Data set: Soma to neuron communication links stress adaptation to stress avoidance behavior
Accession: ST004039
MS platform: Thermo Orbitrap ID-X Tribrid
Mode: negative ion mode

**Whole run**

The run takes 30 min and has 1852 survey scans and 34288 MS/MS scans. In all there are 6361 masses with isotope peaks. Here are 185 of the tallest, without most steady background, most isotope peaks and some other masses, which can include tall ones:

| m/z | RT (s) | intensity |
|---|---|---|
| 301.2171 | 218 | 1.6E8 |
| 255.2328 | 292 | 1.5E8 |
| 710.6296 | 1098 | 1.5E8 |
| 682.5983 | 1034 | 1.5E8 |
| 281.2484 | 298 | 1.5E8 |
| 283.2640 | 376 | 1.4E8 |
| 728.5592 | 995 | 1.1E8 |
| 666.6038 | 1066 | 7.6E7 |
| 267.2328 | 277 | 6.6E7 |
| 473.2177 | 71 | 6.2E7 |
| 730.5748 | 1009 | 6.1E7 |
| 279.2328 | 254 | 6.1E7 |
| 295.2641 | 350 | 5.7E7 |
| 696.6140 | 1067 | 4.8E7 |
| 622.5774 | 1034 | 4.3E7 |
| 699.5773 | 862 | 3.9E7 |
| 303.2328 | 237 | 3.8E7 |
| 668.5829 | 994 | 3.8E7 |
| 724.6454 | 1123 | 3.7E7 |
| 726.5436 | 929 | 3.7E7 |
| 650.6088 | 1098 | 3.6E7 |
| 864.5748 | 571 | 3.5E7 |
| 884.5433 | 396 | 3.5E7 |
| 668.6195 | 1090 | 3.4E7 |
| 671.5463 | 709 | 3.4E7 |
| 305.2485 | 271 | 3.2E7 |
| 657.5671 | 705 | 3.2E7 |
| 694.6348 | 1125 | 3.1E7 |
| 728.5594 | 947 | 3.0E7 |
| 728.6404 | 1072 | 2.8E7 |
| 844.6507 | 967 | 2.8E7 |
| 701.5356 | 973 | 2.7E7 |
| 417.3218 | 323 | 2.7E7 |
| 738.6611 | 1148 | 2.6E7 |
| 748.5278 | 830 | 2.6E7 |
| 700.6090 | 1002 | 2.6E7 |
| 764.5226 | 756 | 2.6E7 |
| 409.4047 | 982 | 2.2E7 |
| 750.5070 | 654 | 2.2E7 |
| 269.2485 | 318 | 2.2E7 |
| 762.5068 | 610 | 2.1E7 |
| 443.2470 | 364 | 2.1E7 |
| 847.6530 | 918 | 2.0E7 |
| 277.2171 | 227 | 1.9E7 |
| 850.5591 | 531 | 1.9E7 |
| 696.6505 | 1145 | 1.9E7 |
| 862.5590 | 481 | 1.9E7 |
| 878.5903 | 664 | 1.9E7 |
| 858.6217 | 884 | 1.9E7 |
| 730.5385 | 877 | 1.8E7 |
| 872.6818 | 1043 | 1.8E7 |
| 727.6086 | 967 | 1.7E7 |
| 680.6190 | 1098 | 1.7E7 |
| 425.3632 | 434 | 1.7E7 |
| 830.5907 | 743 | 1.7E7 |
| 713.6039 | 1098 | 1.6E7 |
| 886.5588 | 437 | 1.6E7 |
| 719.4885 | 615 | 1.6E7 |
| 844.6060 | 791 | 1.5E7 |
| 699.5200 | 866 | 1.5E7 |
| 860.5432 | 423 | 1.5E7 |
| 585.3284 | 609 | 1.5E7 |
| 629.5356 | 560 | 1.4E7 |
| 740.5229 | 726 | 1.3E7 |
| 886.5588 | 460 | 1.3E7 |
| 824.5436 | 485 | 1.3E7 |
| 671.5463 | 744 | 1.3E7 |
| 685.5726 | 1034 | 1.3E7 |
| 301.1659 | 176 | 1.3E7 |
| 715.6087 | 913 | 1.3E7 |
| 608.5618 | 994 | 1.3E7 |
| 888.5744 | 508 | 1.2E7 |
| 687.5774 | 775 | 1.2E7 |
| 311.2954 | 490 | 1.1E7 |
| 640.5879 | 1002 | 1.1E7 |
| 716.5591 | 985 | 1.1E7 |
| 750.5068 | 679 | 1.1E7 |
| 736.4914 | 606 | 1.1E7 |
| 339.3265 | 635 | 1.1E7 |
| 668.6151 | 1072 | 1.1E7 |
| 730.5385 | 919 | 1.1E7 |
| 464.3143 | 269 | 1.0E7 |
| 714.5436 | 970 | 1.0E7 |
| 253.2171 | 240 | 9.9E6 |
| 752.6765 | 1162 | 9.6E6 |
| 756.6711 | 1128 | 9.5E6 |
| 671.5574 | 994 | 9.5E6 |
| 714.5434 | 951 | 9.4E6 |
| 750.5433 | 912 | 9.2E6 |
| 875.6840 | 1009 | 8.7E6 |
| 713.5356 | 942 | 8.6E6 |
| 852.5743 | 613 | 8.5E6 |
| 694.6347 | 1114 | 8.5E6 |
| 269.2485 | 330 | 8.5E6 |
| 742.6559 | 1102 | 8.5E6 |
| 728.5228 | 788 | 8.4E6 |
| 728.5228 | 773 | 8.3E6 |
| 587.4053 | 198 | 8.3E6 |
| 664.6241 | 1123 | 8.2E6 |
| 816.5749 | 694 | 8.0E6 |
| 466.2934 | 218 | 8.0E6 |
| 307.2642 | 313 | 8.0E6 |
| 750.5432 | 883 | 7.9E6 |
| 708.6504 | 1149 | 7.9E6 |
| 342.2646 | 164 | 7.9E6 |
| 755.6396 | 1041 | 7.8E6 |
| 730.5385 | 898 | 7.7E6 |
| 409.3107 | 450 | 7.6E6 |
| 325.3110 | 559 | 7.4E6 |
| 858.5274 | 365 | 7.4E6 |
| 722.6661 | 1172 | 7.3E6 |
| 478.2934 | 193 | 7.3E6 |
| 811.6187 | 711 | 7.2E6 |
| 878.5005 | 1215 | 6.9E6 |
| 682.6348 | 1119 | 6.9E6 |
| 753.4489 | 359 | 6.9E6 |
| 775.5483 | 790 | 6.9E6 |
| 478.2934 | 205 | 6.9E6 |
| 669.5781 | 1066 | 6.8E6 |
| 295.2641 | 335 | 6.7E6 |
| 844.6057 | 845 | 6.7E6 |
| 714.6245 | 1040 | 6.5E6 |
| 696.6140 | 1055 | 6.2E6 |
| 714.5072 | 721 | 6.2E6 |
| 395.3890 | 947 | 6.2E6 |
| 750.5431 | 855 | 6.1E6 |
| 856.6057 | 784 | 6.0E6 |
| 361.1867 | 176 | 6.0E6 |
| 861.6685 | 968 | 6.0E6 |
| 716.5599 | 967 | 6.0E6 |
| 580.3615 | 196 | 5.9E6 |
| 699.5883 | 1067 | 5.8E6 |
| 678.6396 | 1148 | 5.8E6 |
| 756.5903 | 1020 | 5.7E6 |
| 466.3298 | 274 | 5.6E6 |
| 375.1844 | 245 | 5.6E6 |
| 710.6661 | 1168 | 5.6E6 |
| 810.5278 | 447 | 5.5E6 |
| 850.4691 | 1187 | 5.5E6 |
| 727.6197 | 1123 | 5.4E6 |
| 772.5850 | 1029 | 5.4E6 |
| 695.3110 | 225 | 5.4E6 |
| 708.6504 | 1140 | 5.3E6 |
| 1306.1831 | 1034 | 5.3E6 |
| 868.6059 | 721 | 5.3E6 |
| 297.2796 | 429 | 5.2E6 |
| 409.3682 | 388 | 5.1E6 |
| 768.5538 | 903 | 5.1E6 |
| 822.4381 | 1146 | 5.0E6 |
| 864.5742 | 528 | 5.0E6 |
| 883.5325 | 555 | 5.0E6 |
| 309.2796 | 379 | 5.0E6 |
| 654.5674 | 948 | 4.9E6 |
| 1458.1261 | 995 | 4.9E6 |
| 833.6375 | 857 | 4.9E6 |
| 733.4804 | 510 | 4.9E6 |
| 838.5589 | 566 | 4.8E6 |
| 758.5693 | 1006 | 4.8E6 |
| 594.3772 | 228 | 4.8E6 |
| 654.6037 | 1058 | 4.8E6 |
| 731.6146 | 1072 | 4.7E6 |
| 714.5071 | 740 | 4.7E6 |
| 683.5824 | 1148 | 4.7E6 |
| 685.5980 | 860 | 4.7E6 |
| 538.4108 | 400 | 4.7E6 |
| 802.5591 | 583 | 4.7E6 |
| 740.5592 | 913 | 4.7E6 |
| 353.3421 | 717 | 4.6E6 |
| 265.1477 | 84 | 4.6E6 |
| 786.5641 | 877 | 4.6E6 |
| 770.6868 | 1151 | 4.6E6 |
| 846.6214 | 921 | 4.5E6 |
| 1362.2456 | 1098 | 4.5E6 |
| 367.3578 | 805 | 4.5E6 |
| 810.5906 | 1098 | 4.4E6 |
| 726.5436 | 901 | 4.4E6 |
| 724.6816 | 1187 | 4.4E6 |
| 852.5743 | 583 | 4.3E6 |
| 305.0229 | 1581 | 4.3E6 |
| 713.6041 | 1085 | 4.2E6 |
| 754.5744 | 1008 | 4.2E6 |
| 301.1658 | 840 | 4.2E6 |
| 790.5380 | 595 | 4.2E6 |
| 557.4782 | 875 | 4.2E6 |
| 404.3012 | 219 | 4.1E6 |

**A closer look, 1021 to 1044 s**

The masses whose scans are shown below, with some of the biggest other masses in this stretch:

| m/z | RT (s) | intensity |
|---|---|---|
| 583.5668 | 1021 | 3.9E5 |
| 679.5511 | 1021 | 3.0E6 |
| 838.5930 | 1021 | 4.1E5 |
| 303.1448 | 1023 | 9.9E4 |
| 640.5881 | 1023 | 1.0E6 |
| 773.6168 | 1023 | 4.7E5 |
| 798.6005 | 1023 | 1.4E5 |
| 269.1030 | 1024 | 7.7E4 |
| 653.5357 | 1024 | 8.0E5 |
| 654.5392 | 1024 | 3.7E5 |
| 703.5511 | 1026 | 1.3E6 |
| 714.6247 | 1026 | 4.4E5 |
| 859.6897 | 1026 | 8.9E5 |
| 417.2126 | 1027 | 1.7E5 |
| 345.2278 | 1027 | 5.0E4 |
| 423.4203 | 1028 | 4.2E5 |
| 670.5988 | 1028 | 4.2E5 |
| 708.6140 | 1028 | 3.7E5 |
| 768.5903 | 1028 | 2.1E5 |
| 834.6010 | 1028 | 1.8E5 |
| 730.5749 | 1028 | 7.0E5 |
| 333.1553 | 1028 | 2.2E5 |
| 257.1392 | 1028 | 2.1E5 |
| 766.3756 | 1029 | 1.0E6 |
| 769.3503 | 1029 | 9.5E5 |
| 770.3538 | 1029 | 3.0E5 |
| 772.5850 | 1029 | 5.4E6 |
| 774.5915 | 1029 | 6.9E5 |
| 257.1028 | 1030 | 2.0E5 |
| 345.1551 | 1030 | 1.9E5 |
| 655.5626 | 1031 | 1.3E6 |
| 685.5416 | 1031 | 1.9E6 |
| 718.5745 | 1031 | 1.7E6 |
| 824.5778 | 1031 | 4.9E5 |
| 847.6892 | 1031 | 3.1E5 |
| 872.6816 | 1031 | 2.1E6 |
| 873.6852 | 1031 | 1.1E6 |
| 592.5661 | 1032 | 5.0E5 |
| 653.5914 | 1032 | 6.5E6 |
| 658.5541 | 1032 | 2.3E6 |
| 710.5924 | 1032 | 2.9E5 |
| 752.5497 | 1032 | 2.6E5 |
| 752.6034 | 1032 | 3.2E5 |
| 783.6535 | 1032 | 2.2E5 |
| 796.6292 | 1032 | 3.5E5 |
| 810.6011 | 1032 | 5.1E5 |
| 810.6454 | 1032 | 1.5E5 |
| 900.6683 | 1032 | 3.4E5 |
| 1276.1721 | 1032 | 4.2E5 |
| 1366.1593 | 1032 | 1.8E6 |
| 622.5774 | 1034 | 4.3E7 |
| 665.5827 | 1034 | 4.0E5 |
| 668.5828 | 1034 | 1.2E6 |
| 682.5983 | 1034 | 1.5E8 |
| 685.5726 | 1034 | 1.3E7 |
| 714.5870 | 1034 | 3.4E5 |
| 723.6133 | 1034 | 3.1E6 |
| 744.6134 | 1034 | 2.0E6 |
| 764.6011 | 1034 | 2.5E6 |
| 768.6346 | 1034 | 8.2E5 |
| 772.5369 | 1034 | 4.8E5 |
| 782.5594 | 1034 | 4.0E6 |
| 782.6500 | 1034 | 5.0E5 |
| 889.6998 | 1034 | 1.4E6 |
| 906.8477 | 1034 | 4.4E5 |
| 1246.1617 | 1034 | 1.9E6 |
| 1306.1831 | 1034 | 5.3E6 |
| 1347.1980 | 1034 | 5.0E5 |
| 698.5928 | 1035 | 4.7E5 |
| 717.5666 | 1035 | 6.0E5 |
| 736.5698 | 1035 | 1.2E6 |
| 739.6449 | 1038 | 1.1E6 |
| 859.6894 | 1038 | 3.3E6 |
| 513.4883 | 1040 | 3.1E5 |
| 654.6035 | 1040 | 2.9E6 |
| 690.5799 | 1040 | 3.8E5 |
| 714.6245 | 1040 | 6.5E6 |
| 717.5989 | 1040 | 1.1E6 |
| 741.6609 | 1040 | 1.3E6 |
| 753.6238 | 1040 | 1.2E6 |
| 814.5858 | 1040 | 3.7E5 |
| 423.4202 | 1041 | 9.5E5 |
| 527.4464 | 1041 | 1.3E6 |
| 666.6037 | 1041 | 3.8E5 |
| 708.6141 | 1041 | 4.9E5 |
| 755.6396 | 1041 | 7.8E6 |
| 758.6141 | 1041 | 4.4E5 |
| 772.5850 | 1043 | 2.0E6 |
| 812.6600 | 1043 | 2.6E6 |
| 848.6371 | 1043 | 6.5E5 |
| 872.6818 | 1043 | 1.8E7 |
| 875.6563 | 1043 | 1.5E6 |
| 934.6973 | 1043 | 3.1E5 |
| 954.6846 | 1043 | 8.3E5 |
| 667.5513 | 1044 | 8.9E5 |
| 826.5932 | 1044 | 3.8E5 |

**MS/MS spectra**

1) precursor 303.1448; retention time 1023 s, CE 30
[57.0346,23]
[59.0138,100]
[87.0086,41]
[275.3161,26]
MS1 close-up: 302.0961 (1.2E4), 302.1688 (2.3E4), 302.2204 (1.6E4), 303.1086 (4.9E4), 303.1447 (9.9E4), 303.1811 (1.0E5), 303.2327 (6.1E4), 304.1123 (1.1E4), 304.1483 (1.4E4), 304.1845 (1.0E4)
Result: Ion formula C14H23O7-; adduct and structure open. A better scan would help confirm this. Confidence 0.95. The spectrum may be mixed.
Peak formulas, by exact mass:
- 87.0086 C3H3O3-
- 59.0138 C2H3O2-
- 57.0346 C3H5O-

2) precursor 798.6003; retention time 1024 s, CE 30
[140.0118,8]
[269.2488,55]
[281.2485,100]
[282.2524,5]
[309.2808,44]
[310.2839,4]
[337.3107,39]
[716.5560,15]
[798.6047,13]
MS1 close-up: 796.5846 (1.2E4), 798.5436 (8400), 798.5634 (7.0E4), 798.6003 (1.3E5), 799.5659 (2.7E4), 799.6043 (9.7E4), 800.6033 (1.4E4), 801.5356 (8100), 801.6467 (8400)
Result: PE 40:2, C45H86NO8P, [M-H]-; phosphatidylethanolamine by its class-specific fragments.
Peak formulas, by exact mass:
- 798.6047 precursor
- 337.3107 C22H41O2-
- 281.2485 C18H33O2-
- 269.2488 C17H33O2-
- 140.0118 C2H7NO4P-

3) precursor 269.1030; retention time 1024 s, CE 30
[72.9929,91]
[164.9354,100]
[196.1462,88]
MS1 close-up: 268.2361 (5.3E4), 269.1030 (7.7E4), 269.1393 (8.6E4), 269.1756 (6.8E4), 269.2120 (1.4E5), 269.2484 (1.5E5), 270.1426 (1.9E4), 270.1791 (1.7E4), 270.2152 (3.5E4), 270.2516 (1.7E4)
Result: Ion formula probably C13H17O6-. A better scan would help confirm this. The spectrum may be mixed.

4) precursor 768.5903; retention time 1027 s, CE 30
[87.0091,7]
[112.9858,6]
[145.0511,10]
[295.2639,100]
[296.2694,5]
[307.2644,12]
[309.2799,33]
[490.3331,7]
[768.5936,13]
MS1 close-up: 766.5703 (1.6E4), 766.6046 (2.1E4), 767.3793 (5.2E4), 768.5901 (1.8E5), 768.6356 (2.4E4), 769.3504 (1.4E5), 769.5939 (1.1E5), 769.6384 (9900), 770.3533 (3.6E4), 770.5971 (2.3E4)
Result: Likely formula C44H84NO7P ([M-H]-, ion C44H83NO7P-). Confidence 0.96.
Peak formulas, by exact mass:
- 768.5936 precursor
- 309.2799 C20H37O2-
- 307.2644 C20H35O2-
- 295.2639 C19H35O2-
- 145.0511 C6H9O4-
- 87.0091 C3H3O3-

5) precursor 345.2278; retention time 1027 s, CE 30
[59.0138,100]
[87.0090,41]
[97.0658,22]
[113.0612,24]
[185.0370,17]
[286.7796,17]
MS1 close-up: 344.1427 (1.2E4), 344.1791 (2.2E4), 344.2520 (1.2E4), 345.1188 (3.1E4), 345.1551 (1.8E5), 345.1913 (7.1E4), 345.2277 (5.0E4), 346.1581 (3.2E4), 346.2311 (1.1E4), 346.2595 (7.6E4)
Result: Ion formula probably C18H33O6-. Confidence 0.85. The spectrum may be mixed.
Peak formulas, by exact mass:
- 113.0612 C6H9O2-
- 97.0658 C6H9O-
- 87.0090 C3H3O3-
- 59.0138 C2H3O2-

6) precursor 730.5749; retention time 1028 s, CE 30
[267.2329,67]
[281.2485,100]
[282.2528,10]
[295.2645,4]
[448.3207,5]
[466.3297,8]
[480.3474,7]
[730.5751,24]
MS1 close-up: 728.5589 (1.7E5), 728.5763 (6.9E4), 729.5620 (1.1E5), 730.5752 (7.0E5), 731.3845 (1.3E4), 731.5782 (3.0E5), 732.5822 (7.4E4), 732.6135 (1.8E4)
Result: Ion formula C41H81NO7P-; adduct and structure open. Confidence 0.99.
Peak formulas, by exact mass:
- 730.5751 precursor
- 466.3297 C23H49NO6P-
- 448.3207 C23H47NO5P-
- 295.2645 C19H35O2-
- 281.2485 C18H33O2-
- 267.2329 C17H31O2-

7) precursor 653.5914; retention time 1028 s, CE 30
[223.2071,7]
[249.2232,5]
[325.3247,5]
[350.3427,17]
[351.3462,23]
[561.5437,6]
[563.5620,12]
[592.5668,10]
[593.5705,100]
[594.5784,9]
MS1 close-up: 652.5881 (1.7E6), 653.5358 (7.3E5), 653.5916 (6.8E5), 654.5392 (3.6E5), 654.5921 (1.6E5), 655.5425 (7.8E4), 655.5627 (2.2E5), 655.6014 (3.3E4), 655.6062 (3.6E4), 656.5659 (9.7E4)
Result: Ion formula probably C40H78NO5-. The selected precursor is its M+1 isotope peak. The spectrum may be mixed.

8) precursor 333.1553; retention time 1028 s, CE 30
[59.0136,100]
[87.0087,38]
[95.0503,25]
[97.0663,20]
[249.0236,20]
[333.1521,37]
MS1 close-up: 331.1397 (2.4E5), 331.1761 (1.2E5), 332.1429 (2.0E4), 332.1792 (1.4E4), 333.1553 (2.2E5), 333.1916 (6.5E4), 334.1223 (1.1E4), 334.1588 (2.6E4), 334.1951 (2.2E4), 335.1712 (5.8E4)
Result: Ion formula probably C15H25O8-. Confidence 0.81.
Peak formulas, by exact mass:
- 333.1521 precursor
- 97.0663 C6H9O-
- 95.0503 C6H7O-
- 87.0087 C3H3O3-
- 59.0136 C2H3O2-

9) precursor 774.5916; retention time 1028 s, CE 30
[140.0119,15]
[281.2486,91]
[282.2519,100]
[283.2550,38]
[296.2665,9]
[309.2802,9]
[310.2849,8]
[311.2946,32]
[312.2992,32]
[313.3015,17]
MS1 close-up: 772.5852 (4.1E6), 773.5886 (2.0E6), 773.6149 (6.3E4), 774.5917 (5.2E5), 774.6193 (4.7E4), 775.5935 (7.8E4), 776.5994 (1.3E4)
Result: Ion formula probably C43H83NO8P-. The selected precursor is its M+2 isotope peak. Confidence 0.85.

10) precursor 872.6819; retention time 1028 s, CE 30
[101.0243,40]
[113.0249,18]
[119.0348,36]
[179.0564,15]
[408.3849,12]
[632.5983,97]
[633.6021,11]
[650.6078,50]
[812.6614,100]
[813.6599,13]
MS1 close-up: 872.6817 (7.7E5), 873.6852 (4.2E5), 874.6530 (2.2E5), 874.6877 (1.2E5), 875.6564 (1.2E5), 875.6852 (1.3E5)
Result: Likely formula C47H91NO9 ([M+CH3COO]-, ion C49H94NO11-). Confidence 0.99.
Peak formulas, by exact mass:
- 812.6614 C47H90NO9-
- 650.6078 C41H80NO4-
- 632.5983 C41H78NO3-
- 408.3849 C26H50NO2-
- 179.0564 C6H11O6-
- 119.0348 C4H7O4-
- 113.0249 C5H5O3-
- 101.0243 C4H5O3-

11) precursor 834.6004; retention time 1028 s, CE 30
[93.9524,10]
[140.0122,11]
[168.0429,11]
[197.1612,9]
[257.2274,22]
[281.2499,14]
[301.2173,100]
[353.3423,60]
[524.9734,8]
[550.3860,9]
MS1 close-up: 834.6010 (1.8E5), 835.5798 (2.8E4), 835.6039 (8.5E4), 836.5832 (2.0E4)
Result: The fragments point to phosphatidylethanolamine: PE 20:5_23:0, C48H86NO8P, [M-H]-. Double-bond positions are not determined.
Peak formulas, by exact mass:
- 550.3860 C28H57NO7P-
- 353.3423 C23H45O2-
- 301.2173 C20H29O2-
- 257.2274 C19H29-
- 168.0429 C4H11NO4P-
- 140.0122 C2H7NO4P-

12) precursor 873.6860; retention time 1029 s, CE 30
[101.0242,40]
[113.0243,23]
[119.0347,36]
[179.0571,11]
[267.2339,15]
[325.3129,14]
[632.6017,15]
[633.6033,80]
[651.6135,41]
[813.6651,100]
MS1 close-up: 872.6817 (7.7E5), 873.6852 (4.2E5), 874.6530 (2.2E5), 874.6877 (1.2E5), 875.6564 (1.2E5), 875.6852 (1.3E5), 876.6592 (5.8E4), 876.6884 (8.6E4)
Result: Ion formula C49H94NO11-; adduct and structure open. The selected precursor is its M+1 isotope peak.

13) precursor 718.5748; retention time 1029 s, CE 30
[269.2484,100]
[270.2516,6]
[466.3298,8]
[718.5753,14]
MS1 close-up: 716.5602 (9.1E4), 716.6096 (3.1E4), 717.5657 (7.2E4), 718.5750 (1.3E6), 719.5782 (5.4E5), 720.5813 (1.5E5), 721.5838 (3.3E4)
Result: Ion formula C40H81NO7P-; adduct and structure open. Confidence 0.97. Likely class: Glycerophospholipids.
Peak formulas, by exact mass:
- 718.5753 precursor
- 466.3298 C23H49NO6P-
- 269.2484 C17H33O2-

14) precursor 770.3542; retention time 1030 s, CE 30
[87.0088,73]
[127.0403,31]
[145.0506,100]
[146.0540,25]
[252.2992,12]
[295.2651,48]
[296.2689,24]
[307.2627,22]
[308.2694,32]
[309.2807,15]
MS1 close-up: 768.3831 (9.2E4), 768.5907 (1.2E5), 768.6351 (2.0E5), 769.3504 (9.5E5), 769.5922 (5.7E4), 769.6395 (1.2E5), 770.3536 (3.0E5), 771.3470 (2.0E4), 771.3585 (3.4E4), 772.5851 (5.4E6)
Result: Not annotated.

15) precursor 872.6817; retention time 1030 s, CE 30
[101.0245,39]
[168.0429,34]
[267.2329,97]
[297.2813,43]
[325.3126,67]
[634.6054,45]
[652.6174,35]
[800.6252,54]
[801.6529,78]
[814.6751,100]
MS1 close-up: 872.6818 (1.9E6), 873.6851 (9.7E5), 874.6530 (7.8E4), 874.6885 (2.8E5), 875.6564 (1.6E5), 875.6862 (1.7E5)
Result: Likely the lipid HexCer 42:1;O3 (C48H93NO9, [M+HCOO]-).

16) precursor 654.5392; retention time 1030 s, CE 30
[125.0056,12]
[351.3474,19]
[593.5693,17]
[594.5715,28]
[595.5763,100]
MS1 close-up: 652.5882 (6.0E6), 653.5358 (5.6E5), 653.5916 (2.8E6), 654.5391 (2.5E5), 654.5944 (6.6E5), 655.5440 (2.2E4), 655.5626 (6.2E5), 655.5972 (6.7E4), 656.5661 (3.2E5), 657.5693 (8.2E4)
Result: Likely inorganic or metal-containing ion. Confidence 0.65. The spectrum may be mixed.

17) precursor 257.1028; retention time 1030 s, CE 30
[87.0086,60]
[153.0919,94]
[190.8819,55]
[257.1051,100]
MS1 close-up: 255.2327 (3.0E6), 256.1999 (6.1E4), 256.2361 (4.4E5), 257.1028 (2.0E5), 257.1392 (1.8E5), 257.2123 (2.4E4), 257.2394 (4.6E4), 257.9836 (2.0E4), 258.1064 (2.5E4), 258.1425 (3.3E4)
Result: Ion formula C12H17O6-; adduct and structure open. Confidence 0.98.
Peak formulas, by exact mass:
- 257.1051 precursor
- 153.0919 C9H13O2-
- 87.0086 C3H3O3-

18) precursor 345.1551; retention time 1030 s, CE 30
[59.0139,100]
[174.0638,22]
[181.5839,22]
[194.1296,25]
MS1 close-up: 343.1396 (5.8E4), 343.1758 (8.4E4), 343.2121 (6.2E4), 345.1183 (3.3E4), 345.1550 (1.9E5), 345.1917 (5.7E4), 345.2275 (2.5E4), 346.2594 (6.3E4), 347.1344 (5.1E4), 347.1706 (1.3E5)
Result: Ion formula probably C16H25O8-. Confidence 0.82.
Peak formulas, by exact mass:
- 59.0139 C2H3O2-

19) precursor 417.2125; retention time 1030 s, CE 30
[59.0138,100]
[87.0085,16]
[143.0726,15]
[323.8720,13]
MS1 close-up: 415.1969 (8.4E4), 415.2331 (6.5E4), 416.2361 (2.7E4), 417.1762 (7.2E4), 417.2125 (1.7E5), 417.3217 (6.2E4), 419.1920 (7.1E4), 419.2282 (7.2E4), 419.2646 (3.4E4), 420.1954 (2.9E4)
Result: Ion formula C20H33O9-; adduct and structure open. Confidence 0.97.
Peak formulas, by exact mass:
- 87.0085 C3H3O3-
- 59.0138 C2H3O2-

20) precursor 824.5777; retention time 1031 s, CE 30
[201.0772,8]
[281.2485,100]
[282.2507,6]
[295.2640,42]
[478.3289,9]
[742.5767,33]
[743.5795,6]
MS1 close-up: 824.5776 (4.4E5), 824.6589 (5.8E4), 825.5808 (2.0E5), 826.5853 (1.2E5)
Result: Tentatively the lipid PE O-38:2 (C43H84NO7P, [M-H+HCOONa]-). This ion alone may not settle the call. Confidence 0.65.
Peak formulas, by exact mass:
- 742.5767 C42H81NO7P-
- 295.2640 C19H35O2-
- 281.2485 C18H33O2-
- 201.0772 C9H13O5-

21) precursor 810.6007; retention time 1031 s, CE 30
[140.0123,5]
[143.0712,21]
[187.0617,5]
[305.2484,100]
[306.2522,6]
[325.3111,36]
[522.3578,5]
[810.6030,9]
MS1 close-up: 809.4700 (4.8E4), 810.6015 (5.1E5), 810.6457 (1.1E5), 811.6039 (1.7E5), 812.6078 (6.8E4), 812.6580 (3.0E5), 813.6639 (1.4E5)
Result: Level 3: PE 20:3_21:0 | C46H86NO8P | [M-H]-.
Peak formulas, by exact mass:
- 810.6030 precursor
- 522.3578 C26H53NO7P-
- 325.3111 C21H41O2-
- 305.2484 C20H33O2-
- 187.0617 C8H11O5-
- 143.0712 C7H11O3-
- 140.0123 C2H7NO4P-

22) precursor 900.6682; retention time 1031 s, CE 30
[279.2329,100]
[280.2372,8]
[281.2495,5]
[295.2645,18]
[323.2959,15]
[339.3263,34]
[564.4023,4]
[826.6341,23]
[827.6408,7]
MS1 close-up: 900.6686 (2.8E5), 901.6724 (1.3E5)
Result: [M+CH3COO]- of PC 40:2, C48H92NO8P (rule-based lipid annotation). Sum composition; the individual chains are not resolved.
Peak formulas, by exact mass:
- 826.6341 C47H89NO8P-
- 564.4023 C29H59NO7P-
- 339.3263 C22H43O2-
- 323.2959 C21H39O2-
- 295.2645 C19H35O2-
- 279.2329 C18H31O2-

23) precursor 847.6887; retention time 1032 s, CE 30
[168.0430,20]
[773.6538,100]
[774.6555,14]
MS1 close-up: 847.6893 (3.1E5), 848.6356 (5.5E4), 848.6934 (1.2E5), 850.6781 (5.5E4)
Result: [M+CH3COO]- of SM 40:0;O2, C45H93N2O6P. Confidence 0.98.
Peak formulas, by exact mass:
- 773.6538 C44H90N2O6P-
- 168.0430 C4H11NO4P-

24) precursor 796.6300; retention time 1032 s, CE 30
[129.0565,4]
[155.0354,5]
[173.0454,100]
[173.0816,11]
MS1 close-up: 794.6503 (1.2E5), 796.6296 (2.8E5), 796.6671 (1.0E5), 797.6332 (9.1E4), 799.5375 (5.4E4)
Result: Unassigned.

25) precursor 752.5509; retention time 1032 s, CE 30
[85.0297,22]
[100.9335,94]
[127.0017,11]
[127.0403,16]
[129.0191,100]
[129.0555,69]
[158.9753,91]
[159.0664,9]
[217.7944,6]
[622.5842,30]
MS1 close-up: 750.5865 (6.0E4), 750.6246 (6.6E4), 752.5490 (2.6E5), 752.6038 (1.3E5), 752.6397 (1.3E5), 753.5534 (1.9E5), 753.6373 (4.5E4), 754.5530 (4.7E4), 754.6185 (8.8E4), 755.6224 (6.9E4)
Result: Unknown.

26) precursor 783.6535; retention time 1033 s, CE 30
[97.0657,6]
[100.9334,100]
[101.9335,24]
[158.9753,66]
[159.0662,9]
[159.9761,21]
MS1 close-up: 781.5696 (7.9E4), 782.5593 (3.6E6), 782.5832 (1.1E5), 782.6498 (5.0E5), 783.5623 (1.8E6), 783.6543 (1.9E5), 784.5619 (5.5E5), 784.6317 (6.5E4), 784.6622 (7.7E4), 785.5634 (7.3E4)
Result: No annotation. The spectrum may be mixed.

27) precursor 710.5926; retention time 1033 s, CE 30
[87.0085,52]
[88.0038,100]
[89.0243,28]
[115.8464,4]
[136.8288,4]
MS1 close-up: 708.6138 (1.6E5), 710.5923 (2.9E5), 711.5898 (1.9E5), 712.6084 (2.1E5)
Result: C42H80NO7- fits the precursor's mass; [M+CH3COO]- of C40H77NO5. Structure not assigned.
Peak formulas, by exact mass:
- 89.0243 C3H5O3-
- 88.0038 C2H2NO3-
- 87.0085 C3H3O3-

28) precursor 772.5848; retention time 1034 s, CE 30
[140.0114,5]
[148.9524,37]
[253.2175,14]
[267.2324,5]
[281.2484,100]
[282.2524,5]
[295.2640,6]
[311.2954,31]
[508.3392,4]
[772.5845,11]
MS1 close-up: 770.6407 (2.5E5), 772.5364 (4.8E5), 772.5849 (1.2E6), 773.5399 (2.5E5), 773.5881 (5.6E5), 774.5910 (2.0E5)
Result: Lipid: PE 18:1_20:0 (C43H84NO8P, [M-H]-). Double-bond positions are not determined.
Peak formulas, by exact mass:
- 772.5845 precursor
- 508.3392 C25H51NO7P-
- 311.2954 C20H39O2-
- 295.2640 C19H35O2-
- 281.2484 C18H33O2-
- 267.2324 C17H31O2-
- 253.2175 C16H29O2-
- 148.9524 C2NO5P-•
- 140.0114 C2H7NO4P-

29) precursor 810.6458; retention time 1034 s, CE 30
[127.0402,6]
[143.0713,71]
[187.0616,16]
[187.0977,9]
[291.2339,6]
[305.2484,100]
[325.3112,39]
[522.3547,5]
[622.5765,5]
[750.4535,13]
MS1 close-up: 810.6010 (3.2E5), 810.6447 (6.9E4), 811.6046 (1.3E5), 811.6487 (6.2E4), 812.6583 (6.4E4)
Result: Unknown. The spectrum may be mixed.

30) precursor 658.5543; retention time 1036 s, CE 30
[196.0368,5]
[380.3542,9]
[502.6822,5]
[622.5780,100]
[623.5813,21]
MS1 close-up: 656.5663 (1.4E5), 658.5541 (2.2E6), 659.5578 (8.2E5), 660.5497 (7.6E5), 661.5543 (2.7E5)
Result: Likely formula C39H77NO4 ([M+Cl]-, ion C39H77ClNO4-). Confidence 0.93.
Peak formulas, by exact mass:
- 622.5780 C39H76NO4-
- 380.3542 C24H46NO2-

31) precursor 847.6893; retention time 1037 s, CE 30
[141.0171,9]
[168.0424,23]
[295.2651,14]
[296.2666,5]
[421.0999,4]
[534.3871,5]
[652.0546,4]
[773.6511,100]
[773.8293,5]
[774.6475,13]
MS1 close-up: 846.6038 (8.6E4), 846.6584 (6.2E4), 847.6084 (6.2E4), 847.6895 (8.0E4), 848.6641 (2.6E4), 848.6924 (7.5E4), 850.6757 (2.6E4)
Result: Ion formula C47H96N2O8P-; adduct and structure open.

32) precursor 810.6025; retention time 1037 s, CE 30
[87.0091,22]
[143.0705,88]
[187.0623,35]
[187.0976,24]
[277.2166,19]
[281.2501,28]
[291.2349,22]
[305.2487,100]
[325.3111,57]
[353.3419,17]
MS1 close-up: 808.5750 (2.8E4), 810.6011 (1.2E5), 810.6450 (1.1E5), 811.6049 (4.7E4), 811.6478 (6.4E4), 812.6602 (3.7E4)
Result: Ion formula probably C46H85NO8P-. Confidence 0.76.
Peak formulas, by exact mass:
- 353.3419 C23H45O2-
- 325.3111 C21H41O2-
- 305.2487 C20H33O2-
- 277.2166 C18H29O2-
- 187.0976 C9H15O4-
- 143.0705 C7H11O3-
- 87.0091 C3H3O3-

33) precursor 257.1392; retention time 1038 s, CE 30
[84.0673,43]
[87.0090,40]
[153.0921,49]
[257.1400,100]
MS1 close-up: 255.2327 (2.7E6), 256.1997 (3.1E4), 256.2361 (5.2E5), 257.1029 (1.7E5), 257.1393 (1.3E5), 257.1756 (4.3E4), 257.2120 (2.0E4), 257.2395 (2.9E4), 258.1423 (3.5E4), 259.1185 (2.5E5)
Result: Ion formula probably C13H21O5-. Confidence 0.54. The spectrum may be mixed.
Peak formulas, by exact mass:
- 257.1400 precursor
- 153.0921 C9H13O2-
- 87.0090 C3H3O3-

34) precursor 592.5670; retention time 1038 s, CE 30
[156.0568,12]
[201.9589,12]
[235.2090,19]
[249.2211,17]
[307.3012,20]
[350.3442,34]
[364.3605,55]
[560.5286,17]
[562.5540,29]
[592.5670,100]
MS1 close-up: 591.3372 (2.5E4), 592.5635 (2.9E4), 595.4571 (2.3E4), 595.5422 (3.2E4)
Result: Ion formula probably C38H74NO3-.

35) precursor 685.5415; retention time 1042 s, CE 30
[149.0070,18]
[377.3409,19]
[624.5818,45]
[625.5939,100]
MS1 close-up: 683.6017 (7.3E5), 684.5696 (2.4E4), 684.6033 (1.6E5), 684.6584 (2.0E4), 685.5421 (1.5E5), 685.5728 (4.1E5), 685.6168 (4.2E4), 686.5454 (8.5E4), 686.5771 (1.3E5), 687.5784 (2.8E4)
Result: Likely inorganic or metal-containing ion. Confidence 0.65. The spectrum may be mixed.

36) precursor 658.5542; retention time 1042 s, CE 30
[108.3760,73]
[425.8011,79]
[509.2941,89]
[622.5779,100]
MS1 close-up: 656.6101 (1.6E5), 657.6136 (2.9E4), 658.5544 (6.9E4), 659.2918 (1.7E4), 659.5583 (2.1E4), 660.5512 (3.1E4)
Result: Ion formula C39H77ClNO4-; adduct and structure open. This ion alone may not settle the call. Some main peaks are unassigned, so the spectrum may be mixed.

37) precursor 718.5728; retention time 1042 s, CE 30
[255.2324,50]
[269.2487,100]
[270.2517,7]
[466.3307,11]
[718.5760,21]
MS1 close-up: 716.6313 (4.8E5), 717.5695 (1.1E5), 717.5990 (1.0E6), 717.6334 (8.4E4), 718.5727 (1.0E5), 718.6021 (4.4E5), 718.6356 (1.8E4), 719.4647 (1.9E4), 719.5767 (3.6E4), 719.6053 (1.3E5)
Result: Tentatively the lipid PE O-35:0 (C40H82NO7P, [M-H]-). A better scan would help confirm this. Confidence 0.66. The spectrum may be mixed.
Peak formulas, by exact mass:
- 718.5760 precursor
- 466.3307 C23H49NO6P-
- 269.2487 C17H33O2-
- 255.2324 C16H31O2-

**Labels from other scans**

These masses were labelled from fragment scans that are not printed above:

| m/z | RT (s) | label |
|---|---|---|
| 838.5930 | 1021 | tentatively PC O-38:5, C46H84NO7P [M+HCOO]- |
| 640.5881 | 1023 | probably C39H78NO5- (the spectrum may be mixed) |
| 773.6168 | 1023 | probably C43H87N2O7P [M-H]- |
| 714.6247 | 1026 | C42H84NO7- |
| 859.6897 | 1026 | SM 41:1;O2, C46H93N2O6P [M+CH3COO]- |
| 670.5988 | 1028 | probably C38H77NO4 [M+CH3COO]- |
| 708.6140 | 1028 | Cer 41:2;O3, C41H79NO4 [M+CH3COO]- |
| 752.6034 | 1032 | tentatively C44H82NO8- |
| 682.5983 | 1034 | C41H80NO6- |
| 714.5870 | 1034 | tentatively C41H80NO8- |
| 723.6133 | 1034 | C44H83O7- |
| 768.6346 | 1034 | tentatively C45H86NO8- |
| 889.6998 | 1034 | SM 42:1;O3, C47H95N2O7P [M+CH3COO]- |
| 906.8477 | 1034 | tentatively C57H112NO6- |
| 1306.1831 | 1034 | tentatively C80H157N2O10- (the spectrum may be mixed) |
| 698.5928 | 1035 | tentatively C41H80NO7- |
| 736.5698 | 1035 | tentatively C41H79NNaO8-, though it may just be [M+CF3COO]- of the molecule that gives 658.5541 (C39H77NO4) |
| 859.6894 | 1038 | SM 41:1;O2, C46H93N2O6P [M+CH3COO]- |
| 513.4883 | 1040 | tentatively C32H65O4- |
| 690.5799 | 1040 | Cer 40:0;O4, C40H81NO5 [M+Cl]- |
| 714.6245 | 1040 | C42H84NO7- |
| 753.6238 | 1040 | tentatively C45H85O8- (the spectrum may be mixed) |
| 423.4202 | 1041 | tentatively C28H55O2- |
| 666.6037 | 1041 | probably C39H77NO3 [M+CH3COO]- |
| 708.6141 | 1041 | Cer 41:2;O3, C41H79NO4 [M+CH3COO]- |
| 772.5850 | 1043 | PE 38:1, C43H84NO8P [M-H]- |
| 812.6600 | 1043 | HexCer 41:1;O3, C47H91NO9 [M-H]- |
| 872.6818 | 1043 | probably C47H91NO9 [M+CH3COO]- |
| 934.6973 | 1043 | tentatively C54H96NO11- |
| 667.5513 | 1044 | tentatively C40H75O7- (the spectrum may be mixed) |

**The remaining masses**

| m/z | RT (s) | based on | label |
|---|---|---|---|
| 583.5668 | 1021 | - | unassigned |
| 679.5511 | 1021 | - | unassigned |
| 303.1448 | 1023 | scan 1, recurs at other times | probably C14H23O7- (the spectrum may be mixed) (perhaps background, or a peak's tail) |
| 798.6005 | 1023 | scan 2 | PE 40:2, C45H86NO8P [M-H]- |
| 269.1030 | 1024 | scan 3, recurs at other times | tentatively C13H17O6- (the spectrum may be mixed) (perhaps background, or a peak's tail) |
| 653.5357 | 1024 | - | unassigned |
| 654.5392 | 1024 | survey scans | probably an isotope peak of 653.5357 |
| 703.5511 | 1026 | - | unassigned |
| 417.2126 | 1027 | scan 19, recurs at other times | C20H33O9- (perhaps background, or a peak's tail) |
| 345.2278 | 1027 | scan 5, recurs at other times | tentatively C18H33O6- (the spectrum may be mixed) (perhaps background, or a peak's tail) |
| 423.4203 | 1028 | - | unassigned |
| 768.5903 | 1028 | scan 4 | probably C44H84NO7P [M-H]- |
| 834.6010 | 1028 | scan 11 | PE 20:5_23:0, C48H86NO8P [M-H]- |
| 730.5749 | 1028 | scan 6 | C41H81NO7P- |
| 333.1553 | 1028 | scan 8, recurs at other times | tentatively C15H25O8- (perhaps background, or a peak's tail) |
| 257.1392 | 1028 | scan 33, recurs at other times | tentatively C13H21O5- (the spectrum may be mixed) (perhaps background, or a peak's tail) |
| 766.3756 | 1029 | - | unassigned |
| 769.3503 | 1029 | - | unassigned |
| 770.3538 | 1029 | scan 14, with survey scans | probably an isotope peak of 769.3503 |
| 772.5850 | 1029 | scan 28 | PE 18:1_20:0, C43H84NO8P [M-H]- |
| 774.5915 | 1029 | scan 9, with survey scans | probably an isotope peak of 772.5850 |
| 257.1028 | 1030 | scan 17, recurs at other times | C12H17O6- (perhaps background, or a peak's tail) |
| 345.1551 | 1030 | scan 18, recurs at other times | tentatively C16H25O8- (perhaps background, or a peak's tail) |
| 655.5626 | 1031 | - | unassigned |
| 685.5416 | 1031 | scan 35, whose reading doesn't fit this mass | unassigned |
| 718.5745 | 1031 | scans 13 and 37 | tentatively PE O-35:0, C40H82NO7P [M-H]- (the spectrum may be mixed) |
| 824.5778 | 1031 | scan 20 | tentatively PE O-38:2, C43H84NO7P [M-H+HCOONa]- |
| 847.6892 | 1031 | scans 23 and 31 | SM 40:0;O2, C45H93N2O6P [M+CH3COO]- |
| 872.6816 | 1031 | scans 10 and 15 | likely HexCer 42:1;O3, C48H93NO9 [M+HCOO]- |
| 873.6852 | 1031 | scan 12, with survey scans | probably an isotope peak of 872.6816 |
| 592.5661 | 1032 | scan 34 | tentatively C38H74NO3- |
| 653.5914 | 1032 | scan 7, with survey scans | probably an isotope peak of 652.5880 |
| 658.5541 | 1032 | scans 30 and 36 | probably C39H77NO4 [M+Cl]- |
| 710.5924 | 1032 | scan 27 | probably C40H77NO5 [M+CH3COO]- |
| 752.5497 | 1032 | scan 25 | unassigned |
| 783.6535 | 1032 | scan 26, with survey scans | probably an isotope peak of 782.6500 |
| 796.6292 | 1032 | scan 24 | unassigned |
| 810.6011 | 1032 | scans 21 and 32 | PE 20:3_21:0, C46H86NO8P [M-H]- |
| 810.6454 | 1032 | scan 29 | unassigned |
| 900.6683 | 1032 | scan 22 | PC 40:2, C48H92NO8P [M+CH3COO]- |
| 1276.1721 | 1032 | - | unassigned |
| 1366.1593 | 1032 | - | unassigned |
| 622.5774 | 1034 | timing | probably [M-H]- of the molecule that gives 658.5541 (C39H77NO4) |
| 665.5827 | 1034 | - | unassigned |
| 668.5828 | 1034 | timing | probably [M+HCOO]- of the molecule that gives 658.5541 (C39H77NO4) |
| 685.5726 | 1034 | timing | probably [M+NO3]- of the molecule that gives 658.5541 (C39H77NO4) |
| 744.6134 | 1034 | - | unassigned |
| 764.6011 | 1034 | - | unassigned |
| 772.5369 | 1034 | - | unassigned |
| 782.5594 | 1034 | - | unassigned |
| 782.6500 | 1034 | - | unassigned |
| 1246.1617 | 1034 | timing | probably [2M-H]- of the molecule that gives 658.5541 (C39H77NO4) |
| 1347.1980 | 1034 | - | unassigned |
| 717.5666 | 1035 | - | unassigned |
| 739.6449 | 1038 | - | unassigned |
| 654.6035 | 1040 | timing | probably [M-H]- of the molecule that gives 690.5799 (Cer 40:0;O4) |
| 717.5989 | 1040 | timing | probably [M+NO3]- of the molecule that gives 690.5799 (Cer 40:0;O4) |
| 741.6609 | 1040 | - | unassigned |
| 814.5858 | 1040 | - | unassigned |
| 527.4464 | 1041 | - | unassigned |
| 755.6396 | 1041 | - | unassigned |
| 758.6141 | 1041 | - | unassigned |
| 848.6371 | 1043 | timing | probably [M+Cl]- of the molecule that gives 812.6600 (HexCer 41:1;O3) |
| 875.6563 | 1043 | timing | probably [M+NO3]- of the molecule that gives 812.6600 (HexCer 41:1;O3) |
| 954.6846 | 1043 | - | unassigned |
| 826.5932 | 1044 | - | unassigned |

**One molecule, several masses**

- At 1032 s, 5 masses probably come from one molecule, C39H77NO4: 658.5541 [M+Cl]-, 622.5774 [M-H]-, 668.5828 [M+HCOO]-, 685.5726 [M+NO3]- and 1246.1617 [2M-H]-.
- At 1040 s, 3 masses probably come from one molecule, Cer 40:0;O4 (C40H81NO5): 690.5799 [M+Cl]-, 654.6035 [M-H]- and 717.5989 [M+NO3]-.
- At 1043 s, 3 masses probably come from one molecule, HexCer 41:1;O3 (C47H91NO9): 812.6600 [M-H]-, 848.6371 [M+Cl]- and 875.6563 [M+NO3]-.